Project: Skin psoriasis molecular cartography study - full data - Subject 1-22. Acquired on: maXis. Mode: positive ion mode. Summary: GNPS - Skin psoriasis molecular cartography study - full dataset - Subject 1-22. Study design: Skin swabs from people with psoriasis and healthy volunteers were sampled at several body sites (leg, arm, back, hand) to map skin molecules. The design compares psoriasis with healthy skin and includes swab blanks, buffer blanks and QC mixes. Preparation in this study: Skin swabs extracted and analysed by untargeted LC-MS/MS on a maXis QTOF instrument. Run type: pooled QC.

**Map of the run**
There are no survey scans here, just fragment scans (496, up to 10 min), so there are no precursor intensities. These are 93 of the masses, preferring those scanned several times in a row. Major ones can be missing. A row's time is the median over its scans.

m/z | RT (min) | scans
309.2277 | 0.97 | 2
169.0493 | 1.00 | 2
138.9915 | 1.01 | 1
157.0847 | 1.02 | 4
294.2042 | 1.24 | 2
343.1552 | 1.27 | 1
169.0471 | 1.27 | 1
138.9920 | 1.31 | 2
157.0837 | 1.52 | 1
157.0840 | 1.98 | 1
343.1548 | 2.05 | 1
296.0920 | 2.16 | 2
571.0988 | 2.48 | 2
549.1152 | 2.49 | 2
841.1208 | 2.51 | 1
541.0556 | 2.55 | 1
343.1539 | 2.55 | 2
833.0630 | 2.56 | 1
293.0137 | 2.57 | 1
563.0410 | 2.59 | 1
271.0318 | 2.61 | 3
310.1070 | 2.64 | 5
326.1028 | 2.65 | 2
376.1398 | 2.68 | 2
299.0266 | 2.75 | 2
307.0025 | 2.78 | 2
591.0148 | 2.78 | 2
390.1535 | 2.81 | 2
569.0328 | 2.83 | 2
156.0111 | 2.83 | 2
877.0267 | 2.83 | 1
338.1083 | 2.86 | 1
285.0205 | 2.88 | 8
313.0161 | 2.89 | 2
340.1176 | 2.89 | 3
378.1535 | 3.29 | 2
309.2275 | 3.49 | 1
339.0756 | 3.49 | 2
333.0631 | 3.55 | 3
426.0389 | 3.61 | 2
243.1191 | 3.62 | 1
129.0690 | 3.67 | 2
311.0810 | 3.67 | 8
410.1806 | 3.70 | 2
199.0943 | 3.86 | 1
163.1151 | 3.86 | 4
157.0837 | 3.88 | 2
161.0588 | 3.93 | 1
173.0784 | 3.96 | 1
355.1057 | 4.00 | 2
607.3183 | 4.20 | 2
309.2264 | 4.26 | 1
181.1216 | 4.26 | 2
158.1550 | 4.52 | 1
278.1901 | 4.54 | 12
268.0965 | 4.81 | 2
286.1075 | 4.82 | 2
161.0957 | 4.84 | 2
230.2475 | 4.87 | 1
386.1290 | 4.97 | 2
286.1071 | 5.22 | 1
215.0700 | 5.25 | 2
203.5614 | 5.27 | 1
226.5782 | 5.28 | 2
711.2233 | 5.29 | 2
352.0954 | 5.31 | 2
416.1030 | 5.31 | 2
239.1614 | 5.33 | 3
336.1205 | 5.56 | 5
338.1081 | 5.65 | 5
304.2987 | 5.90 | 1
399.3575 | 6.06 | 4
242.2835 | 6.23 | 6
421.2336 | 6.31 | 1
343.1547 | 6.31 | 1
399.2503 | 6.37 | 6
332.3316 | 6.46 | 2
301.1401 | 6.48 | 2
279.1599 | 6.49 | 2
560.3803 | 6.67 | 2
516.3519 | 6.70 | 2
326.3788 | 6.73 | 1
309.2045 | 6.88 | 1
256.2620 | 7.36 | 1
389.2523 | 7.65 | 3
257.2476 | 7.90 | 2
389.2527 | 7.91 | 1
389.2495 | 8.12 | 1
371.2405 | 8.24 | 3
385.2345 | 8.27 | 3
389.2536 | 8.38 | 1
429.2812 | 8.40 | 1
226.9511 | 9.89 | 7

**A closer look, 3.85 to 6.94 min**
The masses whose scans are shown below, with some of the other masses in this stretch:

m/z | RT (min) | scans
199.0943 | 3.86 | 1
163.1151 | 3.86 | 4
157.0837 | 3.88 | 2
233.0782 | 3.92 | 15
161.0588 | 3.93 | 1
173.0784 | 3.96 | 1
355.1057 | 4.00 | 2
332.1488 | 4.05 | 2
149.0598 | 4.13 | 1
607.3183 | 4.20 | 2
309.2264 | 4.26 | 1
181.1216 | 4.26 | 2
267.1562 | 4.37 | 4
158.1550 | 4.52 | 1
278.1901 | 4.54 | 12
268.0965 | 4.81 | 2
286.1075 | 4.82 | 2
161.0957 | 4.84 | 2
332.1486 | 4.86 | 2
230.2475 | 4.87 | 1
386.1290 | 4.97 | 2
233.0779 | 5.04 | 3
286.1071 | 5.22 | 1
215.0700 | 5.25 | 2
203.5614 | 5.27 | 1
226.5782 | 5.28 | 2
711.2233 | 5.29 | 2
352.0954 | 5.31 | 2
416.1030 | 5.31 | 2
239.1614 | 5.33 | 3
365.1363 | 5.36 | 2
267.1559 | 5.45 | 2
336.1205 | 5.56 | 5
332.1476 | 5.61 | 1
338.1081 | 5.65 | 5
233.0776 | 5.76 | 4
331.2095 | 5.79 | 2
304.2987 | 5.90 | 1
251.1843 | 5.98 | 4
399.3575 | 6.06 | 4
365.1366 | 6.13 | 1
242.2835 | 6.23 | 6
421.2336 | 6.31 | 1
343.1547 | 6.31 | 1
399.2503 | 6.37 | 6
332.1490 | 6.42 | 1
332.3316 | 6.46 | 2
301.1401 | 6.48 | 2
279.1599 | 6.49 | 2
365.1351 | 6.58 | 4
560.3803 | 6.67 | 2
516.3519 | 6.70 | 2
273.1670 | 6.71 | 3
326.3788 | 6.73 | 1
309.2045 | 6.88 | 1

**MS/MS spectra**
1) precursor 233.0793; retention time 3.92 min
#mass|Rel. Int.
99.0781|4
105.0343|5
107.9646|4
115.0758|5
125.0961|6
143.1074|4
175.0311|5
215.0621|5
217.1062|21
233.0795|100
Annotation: By mass alone: 115.0758 C6H11O2+. No confident formula. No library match.

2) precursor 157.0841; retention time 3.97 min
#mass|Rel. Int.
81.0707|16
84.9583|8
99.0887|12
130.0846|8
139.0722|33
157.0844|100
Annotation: C6H14NaO3+; most likely C6H14O3 as [M+Na]+. No structure assigned. This scan alone may not settle the call. (p = 0.71).
Peak assignments:
81.0707 C6H9+
139.0722 C6H12NaO2+ loss of H2O
157.0844 precursor

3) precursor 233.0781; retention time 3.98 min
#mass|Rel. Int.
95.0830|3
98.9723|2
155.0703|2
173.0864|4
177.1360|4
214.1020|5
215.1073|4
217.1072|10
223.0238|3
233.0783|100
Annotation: Best ion formula, uncertain: C11H14NaO4+. Another ion of the same compound would help confirm this.

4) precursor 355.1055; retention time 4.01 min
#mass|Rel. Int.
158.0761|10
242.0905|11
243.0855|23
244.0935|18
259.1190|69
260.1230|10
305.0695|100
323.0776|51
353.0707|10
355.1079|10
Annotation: Best ion formula, uncertain: C17H15F4N2O2+. (p = 0.58).
Peak assignments:
305.0695 C16H9F4N2+
323.0776 C16H11F4N2O+ loss of CH4O
355.1079 precursor

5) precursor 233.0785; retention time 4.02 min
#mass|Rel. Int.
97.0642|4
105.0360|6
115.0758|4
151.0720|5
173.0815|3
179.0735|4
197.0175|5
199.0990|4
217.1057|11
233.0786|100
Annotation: Best ion formula, uncertain: C11H14NaO4+. Another ion of the same compound would help confirm this.

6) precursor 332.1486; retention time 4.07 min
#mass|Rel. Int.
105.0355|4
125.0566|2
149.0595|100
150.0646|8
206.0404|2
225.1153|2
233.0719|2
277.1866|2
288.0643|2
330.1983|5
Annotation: Best ion formula, uncertain: C18H22NO5+. This scan alone may not settle the call. (p = 0.88).
Peak assignments:
149.0595 C9H9O2+

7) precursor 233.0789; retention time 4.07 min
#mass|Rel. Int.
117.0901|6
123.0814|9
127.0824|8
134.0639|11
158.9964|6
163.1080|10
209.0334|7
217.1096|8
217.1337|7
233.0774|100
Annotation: Best ion formula, uncertain: C11H14NaO4+. Another ion of the same compound would help confirm this.

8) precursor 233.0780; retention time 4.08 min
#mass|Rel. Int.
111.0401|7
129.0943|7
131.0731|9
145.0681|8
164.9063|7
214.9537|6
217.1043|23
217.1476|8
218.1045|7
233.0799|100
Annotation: Best ion formula, uncertain: C11H14NaO4+. Another ion of the same compound would help confirm this.

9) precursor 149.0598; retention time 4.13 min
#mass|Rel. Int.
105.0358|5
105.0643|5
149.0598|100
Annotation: Best ion formula, uncertain: C9H9O2+. Possibly formed in the source.

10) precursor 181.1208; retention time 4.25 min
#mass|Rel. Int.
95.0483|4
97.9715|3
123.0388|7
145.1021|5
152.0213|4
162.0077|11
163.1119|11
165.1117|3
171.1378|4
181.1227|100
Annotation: Ion formula C11H17O2+; adduct and structure open. This scan alone may not settle the call.

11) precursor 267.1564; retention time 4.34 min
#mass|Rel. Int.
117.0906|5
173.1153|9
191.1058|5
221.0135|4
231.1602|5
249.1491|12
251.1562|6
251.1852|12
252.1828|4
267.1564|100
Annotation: Best ion formula, uncertain: C13H24NaO4+. This scan alone may not settle the call.

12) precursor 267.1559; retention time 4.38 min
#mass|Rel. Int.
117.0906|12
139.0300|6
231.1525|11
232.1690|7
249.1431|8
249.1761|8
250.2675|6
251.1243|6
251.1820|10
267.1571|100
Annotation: Best ion formula, uncertain: C13H24NaO4+. This scan alone may not settle the call.

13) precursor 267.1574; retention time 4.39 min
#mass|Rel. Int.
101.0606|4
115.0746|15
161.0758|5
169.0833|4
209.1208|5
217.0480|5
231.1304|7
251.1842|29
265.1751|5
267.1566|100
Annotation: Best ion formula, uncertain: C15H23O4+. This scan alone may not settle the call.

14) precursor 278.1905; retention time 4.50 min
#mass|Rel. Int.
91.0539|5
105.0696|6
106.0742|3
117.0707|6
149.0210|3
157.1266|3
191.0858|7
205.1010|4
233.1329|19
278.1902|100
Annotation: Ion formula C20H24N+; adduct and structure open. This scan alone may not settle the call. (p = 0.97).
Peak assignments:
91.0539 C7H7+
105.0696 C8H9+
117.0707 C9H9+
191.0858 C15H11+ loss of C5H13N
205.1010 C16H13+ loss of C4H11N
233.1329 C18H17+ loss of C2H7N
278.1902 precursor

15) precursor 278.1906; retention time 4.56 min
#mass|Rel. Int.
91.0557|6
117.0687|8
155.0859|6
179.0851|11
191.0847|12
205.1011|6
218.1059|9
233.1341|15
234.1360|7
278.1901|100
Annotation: Ion formula C20H24N+; adduct and structure open.

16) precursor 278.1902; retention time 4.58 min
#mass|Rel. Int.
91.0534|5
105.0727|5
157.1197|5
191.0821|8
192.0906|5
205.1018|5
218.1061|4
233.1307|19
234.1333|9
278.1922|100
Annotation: Ion formula C20H24N+; adduct and structure open.

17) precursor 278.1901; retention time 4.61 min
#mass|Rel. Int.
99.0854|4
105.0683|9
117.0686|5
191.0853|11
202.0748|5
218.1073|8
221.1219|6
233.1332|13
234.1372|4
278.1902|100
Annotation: Ion formula C20H24N+; adduct and structure open.

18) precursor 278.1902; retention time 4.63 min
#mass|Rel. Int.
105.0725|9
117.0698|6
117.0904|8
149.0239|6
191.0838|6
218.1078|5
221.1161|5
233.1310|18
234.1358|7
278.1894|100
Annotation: Ion formula C20H24N+; adduct and structure open.

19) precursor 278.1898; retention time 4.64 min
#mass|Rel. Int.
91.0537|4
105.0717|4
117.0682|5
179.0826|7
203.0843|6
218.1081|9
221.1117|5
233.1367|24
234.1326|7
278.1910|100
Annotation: Ion formula C20H24N+; adduct and structure open.

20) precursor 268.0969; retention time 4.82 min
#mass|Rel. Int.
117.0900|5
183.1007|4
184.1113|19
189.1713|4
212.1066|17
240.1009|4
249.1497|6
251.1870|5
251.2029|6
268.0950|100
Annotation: Best ion formula, uncertain: C16H14NO3+.

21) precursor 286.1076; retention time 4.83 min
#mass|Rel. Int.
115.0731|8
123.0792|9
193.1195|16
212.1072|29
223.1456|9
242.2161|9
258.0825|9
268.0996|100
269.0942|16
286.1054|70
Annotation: Best ion formula, uncertain: C16H16NO4+.

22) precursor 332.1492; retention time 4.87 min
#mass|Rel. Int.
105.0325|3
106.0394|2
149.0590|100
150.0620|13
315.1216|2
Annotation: Ion formula C18H22NO5+; adduct and structure open. This scan alone may not settle the call. (p = 0.92).
Peak assignments:
149.0590 C9H9O2+

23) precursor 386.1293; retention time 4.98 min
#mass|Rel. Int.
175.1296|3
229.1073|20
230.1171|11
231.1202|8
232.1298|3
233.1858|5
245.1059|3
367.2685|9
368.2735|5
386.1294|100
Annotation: C18H20N5O3S+; most likely C18H19N5O3S as [M+H]+. No structure assigned. This scan alone may not settle the call. (p = 0.77).
Ranked candidates for C18H19N5O3S [M+H]+:
0.11 COc1ccc(C)c(Nc2nccnc2NS(=O)(=O)c2cccc(N)c2)c1
0.03 Nc1ccc(S(=O)(=O)Nc2nc3ccccc3nc2N2CCOCC2)cc1
0.86 not listed
Peak assignments:
229.1073 C12H13N4O+
230.1171 C14H16NO2+
231.1202 C15H19S+
386.1294 precursor

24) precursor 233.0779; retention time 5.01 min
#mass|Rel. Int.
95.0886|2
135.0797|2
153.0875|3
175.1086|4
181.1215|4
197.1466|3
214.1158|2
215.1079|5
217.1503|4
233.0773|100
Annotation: Best ion formula, uncertain: C11H14NaO4+. This scan alone may not settle the call.

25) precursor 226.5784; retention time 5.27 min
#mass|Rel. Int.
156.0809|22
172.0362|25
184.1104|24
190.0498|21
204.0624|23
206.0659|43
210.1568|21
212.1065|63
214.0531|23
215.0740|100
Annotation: No confident formula. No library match.

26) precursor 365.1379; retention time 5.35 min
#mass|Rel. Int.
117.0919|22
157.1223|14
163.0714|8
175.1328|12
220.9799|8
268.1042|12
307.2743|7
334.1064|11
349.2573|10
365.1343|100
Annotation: By mass alone: 117.0919 C6H13O2+. No confident formula. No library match.

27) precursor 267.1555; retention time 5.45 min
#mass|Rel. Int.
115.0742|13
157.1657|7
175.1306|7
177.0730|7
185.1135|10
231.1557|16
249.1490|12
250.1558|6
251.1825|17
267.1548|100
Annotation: No confident formula. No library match.

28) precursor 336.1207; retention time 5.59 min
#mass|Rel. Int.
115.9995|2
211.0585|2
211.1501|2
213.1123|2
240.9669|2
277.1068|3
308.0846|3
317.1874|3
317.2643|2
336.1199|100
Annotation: No confident formula. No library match.

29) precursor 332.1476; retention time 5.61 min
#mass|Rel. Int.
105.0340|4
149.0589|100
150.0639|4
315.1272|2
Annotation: [M+NH4]+ of C18H18O5, probably Diethylene glycol dibenzoate, O=C(OCCOCCOC(=O)c1ccccc1)c1ccccc1. This scan alone may not settle the call. (p = 0.72).
Ranked candidates for C18H18O5 [M+NH4]+:
0.72 Diethylene glycol dibenzoate, O=C(OCCOCCOC(=O)c1ccccc1)c1ccccc1
0.28 not listed
Peak assignments:
105.0340 C7H5O+ benzoyl
149.0589 C9H9O2+

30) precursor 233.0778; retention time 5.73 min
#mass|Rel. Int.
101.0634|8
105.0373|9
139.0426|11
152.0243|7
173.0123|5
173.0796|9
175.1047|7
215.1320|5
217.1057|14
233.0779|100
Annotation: Best ion formula, uncertain: C11H14NaO4+. This scan alone may not settle the call.

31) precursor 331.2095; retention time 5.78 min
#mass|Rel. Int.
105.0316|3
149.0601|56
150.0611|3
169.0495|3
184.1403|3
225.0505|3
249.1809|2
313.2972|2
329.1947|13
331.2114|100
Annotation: Candidate ion formulas, none certain: C17H31O6+, score 0.10. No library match.

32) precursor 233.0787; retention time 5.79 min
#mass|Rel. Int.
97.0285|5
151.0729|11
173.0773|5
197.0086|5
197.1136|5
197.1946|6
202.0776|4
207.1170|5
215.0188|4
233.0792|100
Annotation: Best ion formula, uncertain: C11H14NaO4+. This scan alone may not settle the call.

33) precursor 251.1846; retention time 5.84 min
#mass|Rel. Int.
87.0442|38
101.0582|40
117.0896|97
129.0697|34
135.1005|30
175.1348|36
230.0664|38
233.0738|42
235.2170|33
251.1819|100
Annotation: By mass alone: 135.1005 C6H15O3+. No confident formula. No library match.

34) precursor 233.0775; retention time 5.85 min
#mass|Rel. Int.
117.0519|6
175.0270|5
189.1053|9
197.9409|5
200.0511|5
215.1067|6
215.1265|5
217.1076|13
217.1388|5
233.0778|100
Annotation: Best ion formula, uncertain: C11H14NaO4+. This scan alone may not settle the call.

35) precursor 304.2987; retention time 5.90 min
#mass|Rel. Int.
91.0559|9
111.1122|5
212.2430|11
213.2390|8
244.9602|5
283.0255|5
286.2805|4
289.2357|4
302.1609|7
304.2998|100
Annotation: Ion formula C21H38N+; adduct and structure open.

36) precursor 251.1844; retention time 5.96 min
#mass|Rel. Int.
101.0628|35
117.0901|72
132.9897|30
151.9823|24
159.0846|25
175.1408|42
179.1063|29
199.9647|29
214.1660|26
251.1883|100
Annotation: No confident formula. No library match.

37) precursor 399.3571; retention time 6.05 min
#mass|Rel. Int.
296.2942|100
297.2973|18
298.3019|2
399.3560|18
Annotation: Likely pendecamaine, CCCCCCCCCCCCCCCC(=O)NCCC[N+](C)(C)CC(=O)[O-] or a close isomer (C23H46N2O3, [M+H]+). (p = 0.80).
Peak assignments:
296.2942 C19H38NO+
399.3560 precursor

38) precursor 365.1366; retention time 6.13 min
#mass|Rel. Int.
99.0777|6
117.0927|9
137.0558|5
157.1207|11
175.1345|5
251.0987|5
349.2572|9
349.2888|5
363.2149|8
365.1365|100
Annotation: Best ion formula, uncertain: C20H22NaO5+. This scan alone may not settle the call.

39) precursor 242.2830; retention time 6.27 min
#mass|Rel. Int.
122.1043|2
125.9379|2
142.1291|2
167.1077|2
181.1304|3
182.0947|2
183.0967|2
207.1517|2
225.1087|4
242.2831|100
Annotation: Best ion formula, uncertain: C16H36N+. This scan alone may not settle the call.

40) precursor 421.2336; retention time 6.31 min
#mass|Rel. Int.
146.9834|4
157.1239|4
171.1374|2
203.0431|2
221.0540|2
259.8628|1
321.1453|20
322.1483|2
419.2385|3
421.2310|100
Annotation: Tentatively Tri(butoxyethyl)phosphate, CCCCOCCOP(=O)(OCCOCCCC)OCCOCCCC (C18H39O7P, [M+Na]+). (p = 0.58).
Ranked candidates for C18H39O7P [M+Na]+:
0.75 Tri(butoxyethyl)phosphate, CCCCOCCOP(=O)(OCCOCCCC)OCCOCCCC
0.25 not listed
Peak assignments:
146.9834 C4H4O4P+
171.1374 C10H19O2+
203.0431 C6H13NaO4P+
221.0540 C6H15NaO5P+
321.1453 C12H27NaO6P+
421.2310 precursor

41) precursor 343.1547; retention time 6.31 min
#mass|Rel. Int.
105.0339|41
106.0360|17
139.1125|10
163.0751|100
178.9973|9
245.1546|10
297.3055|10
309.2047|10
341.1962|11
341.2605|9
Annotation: Likely Di(propylene glycol) dibenzoate, CC(COCC(C)OC(=O)c1ccccc1)OC(=O)c1ccccc1 or a close isomer (C20H22O5, [M+H]+). (p = 0.75). Likely class: Benzene and substituted derivatives.
Ranked candidates for C20H22O5 [M+H]+:
0.43 Di(propylene glycol) dibenzoate, CC(COCC(C)OC(=O)c1ccccc1)OC(=O)c1ccccc1
0.08 2-(2-benzoyloxypropoxy)propyl benzoate, CC(COC(=O)c1ccccc1)OCC(C)OC(=O)c1ccccc1
0.06 3-(3-benzoyloxypropoxy)propyl benzoate, O=C(OCCCOCCCOC(=O)c1ccccc1)c1ccccc1
0.03 3-(2-benzoyloxypropoxy)propyl benzoate, CC(COCCCOC(=O)c1ccccc1)OC(=O)c1ccccc1
0.40 not listed
Peak assignments:
105.0339 C7H5O+
139.1125 C9H15O+
163.0751 C10H11O2+
245.1546 C16H21O2+ loss of C4H2O3

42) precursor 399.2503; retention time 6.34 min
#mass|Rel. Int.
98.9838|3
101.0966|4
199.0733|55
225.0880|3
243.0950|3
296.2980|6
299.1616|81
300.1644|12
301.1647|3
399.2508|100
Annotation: Comes out with scan 40, and the two masses fit one molecule, C18H39O7P, as [M+Na]+ there and [M+H]+ here. Neutral formula C18H39O7P ([M+H]+); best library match Tri(butoxyethyl)phosphate, SMILES CCCCOCCOP(=O)(OCCOCCCC)OCCOCCCC. Ambiguous: CCCCOC(C)OP(=O)(OC(C)OCCCC)OC(C)OCCCC fits too.
Peak assignments:
98.9838 H4O4P+
101.0966 C6H13O+
199.0733 C6H16O5P+
225.0880 C8H18O5P+
299.1616 C12H28O6P+
399.2508 precursor

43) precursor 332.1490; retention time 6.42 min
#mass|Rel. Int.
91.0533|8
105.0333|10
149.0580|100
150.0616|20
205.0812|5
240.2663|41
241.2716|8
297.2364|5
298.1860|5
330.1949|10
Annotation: Best ion formula, uncertain: C18H22NO5+.

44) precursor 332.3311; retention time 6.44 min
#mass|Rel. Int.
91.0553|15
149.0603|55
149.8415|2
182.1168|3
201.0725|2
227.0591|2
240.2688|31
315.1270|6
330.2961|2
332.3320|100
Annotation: Ion formula C23H42N+; adduct and structure open.

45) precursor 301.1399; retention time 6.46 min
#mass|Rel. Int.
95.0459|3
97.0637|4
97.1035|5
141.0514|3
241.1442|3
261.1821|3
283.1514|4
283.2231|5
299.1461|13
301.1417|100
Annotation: Best ion formula, uncertain: C16H22NaO4+. This scan alone may not settle the call.

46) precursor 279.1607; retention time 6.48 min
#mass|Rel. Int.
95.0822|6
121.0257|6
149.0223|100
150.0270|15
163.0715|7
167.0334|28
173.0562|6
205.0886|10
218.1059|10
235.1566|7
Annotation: C16H23O4+; most likely C16H22O4 as [M+H]+. No structure assigned. (p = 0.86). Likely class: Benzene and substituted derivatives.
Ranked candidates for C16H22O4 [M+H]+:
0.07 Diisobutyl phthalate, CC(C)COC(=O)c1ccccc1C(=O)OCC(C)C
0.05 di-sec-butyl phthalate, CCC(C)OC(=O)c1ccccc1C(=O)OC(C)CC
0.88 not listed
Peak assignments:
149.0223 C8H5O3+
167.0334 C8H7O4+

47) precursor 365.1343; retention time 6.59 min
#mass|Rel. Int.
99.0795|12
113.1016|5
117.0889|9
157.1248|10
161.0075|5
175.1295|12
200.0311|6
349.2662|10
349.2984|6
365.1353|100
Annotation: Best ion formula, uncertain: C20H22NaO5+. Another ion of the same compound would help confirm this.

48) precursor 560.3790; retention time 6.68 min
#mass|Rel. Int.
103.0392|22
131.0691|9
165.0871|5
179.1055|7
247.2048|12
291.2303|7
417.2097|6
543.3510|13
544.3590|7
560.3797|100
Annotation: Best ion formula, uncertain: C29H54NO9+. (p = 0.57).
Peak assignments:
103.0392 C4H7O3+
131.0691 C6H11O3+
179.1055 C11H15O2+
247.2048 C17H27O+
291.2303 C19H31O2+
417.2097 C20H33O9+
543.3510 C29H51O9+ loss of NH3
544.3590 C29H52O9+•
560.3797 precursor

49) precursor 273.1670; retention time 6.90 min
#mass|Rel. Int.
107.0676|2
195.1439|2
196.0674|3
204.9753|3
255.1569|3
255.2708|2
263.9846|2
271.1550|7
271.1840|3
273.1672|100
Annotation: Precursor loses H2O to 255.1569. No confident formula. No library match.

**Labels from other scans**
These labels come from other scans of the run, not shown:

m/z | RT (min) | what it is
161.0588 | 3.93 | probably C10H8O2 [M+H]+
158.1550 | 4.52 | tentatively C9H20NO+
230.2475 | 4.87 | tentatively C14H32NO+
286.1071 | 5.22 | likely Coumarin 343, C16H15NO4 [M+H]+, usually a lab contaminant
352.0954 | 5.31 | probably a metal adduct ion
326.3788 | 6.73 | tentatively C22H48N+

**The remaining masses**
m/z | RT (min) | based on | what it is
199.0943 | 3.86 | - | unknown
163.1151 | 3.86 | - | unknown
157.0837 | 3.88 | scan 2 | probably C6H14O3 [M+Na]+
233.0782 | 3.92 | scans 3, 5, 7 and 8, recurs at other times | tentatively C11H14NaO4+ (perhaps background, or a peak's tail)
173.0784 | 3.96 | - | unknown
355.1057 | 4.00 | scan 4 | tentatively C17H15F4N2O2+
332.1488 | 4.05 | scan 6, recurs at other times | tentatively C18H22NO5+ (perhaps background, or a peak's tail)
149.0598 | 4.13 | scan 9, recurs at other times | tentatively C9H9O2+ (perhaps background, or a peak's tail)
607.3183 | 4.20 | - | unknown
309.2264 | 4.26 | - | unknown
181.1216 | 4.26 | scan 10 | probably C11H17O2+
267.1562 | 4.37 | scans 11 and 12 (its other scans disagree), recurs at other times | tentatively C13H24NaO4+ (perhaps background, or a peak's tail)
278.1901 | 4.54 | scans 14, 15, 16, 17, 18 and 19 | probably C20H24N+
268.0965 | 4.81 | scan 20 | tentatively C16H14NO3+
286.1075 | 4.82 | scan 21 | tentatively C16H16NO4+
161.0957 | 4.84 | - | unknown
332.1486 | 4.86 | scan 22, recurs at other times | probably C18H22NO5+ (perhaps background, or a peak's tail)
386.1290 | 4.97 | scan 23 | probably C18H19N5O3S [M+H]+
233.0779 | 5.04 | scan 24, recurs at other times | tentatively C11H14NaO4+ (perhaps background, or a peak's tail)
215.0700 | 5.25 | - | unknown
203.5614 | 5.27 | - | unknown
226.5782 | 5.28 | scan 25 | unknown
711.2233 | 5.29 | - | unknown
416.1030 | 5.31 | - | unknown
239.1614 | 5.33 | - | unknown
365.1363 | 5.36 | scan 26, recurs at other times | unknown (perhaps background, or a peak's tail)
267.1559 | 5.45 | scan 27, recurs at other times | unknown (perhaps background, or a peak's tail)
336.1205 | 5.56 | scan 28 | unknown
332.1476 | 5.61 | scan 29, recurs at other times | likely Diethylene glycol dibenzoate, C18H18O5 [M+NH4]+, usually a lab contaminant (perhaps background, or a peak's tail)
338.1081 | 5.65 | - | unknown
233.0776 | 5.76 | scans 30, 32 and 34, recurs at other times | tentatively C11H14NaO4+ (perhaps background, or a peak's tail)
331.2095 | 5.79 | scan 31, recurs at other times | unknown (perhaps background, or a peak's tail)
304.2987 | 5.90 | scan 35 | probably C21H38N+
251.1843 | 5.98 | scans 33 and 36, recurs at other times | unknown (perhaps background, or a peak's tail)
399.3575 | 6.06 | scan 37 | likely pendecamaine or an isomer, C23H46N2O3 [M+H]+, usually a lab contaminant
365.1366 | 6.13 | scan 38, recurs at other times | tentatively C20H22NaO5+ (perhaps background, or a peak's tail)
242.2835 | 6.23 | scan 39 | tentatively C16H36N+
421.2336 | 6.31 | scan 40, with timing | probably [M+Na]+ of the molecule that gives 399.2503 (putatively Tri(butoxyethyl)phosphate or an isomer), usually a lab contaminant
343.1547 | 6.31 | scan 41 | likely Di(propylene glycol) dibenzoate or an isomer, C20H22O5 [M+H]+, usually a lab contaminant
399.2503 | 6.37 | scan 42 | putatively Tri(butoxyethyl)phosphate or an isomer, C18H39O7P [M+H]+, usually a lab contaminant
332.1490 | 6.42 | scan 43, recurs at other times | tentatively C18H22NO5+ (perhaps background, or a peak's tail)
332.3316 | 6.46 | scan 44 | probably C23H42N+
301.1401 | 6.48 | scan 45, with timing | probably [M+Na]+ of the molecule that gives 279.1599 (C16H22O4)
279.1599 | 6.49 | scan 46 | probably C16H22O4 [M+H]+
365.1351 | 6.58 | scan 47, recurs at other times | tentatively C20H22NaO5+ (perhaps background, or a peak's tail)
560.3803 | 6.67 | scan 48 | tentatively C29H54NO9+
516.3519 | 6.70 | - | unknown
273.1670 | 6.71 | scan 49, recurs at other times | unknown (perhaps background, or a peak's tail)
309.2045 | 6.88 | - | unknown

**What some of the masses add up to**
- At 6.37 min, 2 masses probably come from one molecule, putatively Tri(butoxyethyl)phosphate or an isomer (C18H39O7P), usually a lab contaminant: 399.2503 [M+H]+ and 421.2336 [M+Na]+.
- At 6.49 min, 2 masses probably come from one molecule, C16H22O4: 279.1599 [M+H]+ and 301.1401 [M+Na]+.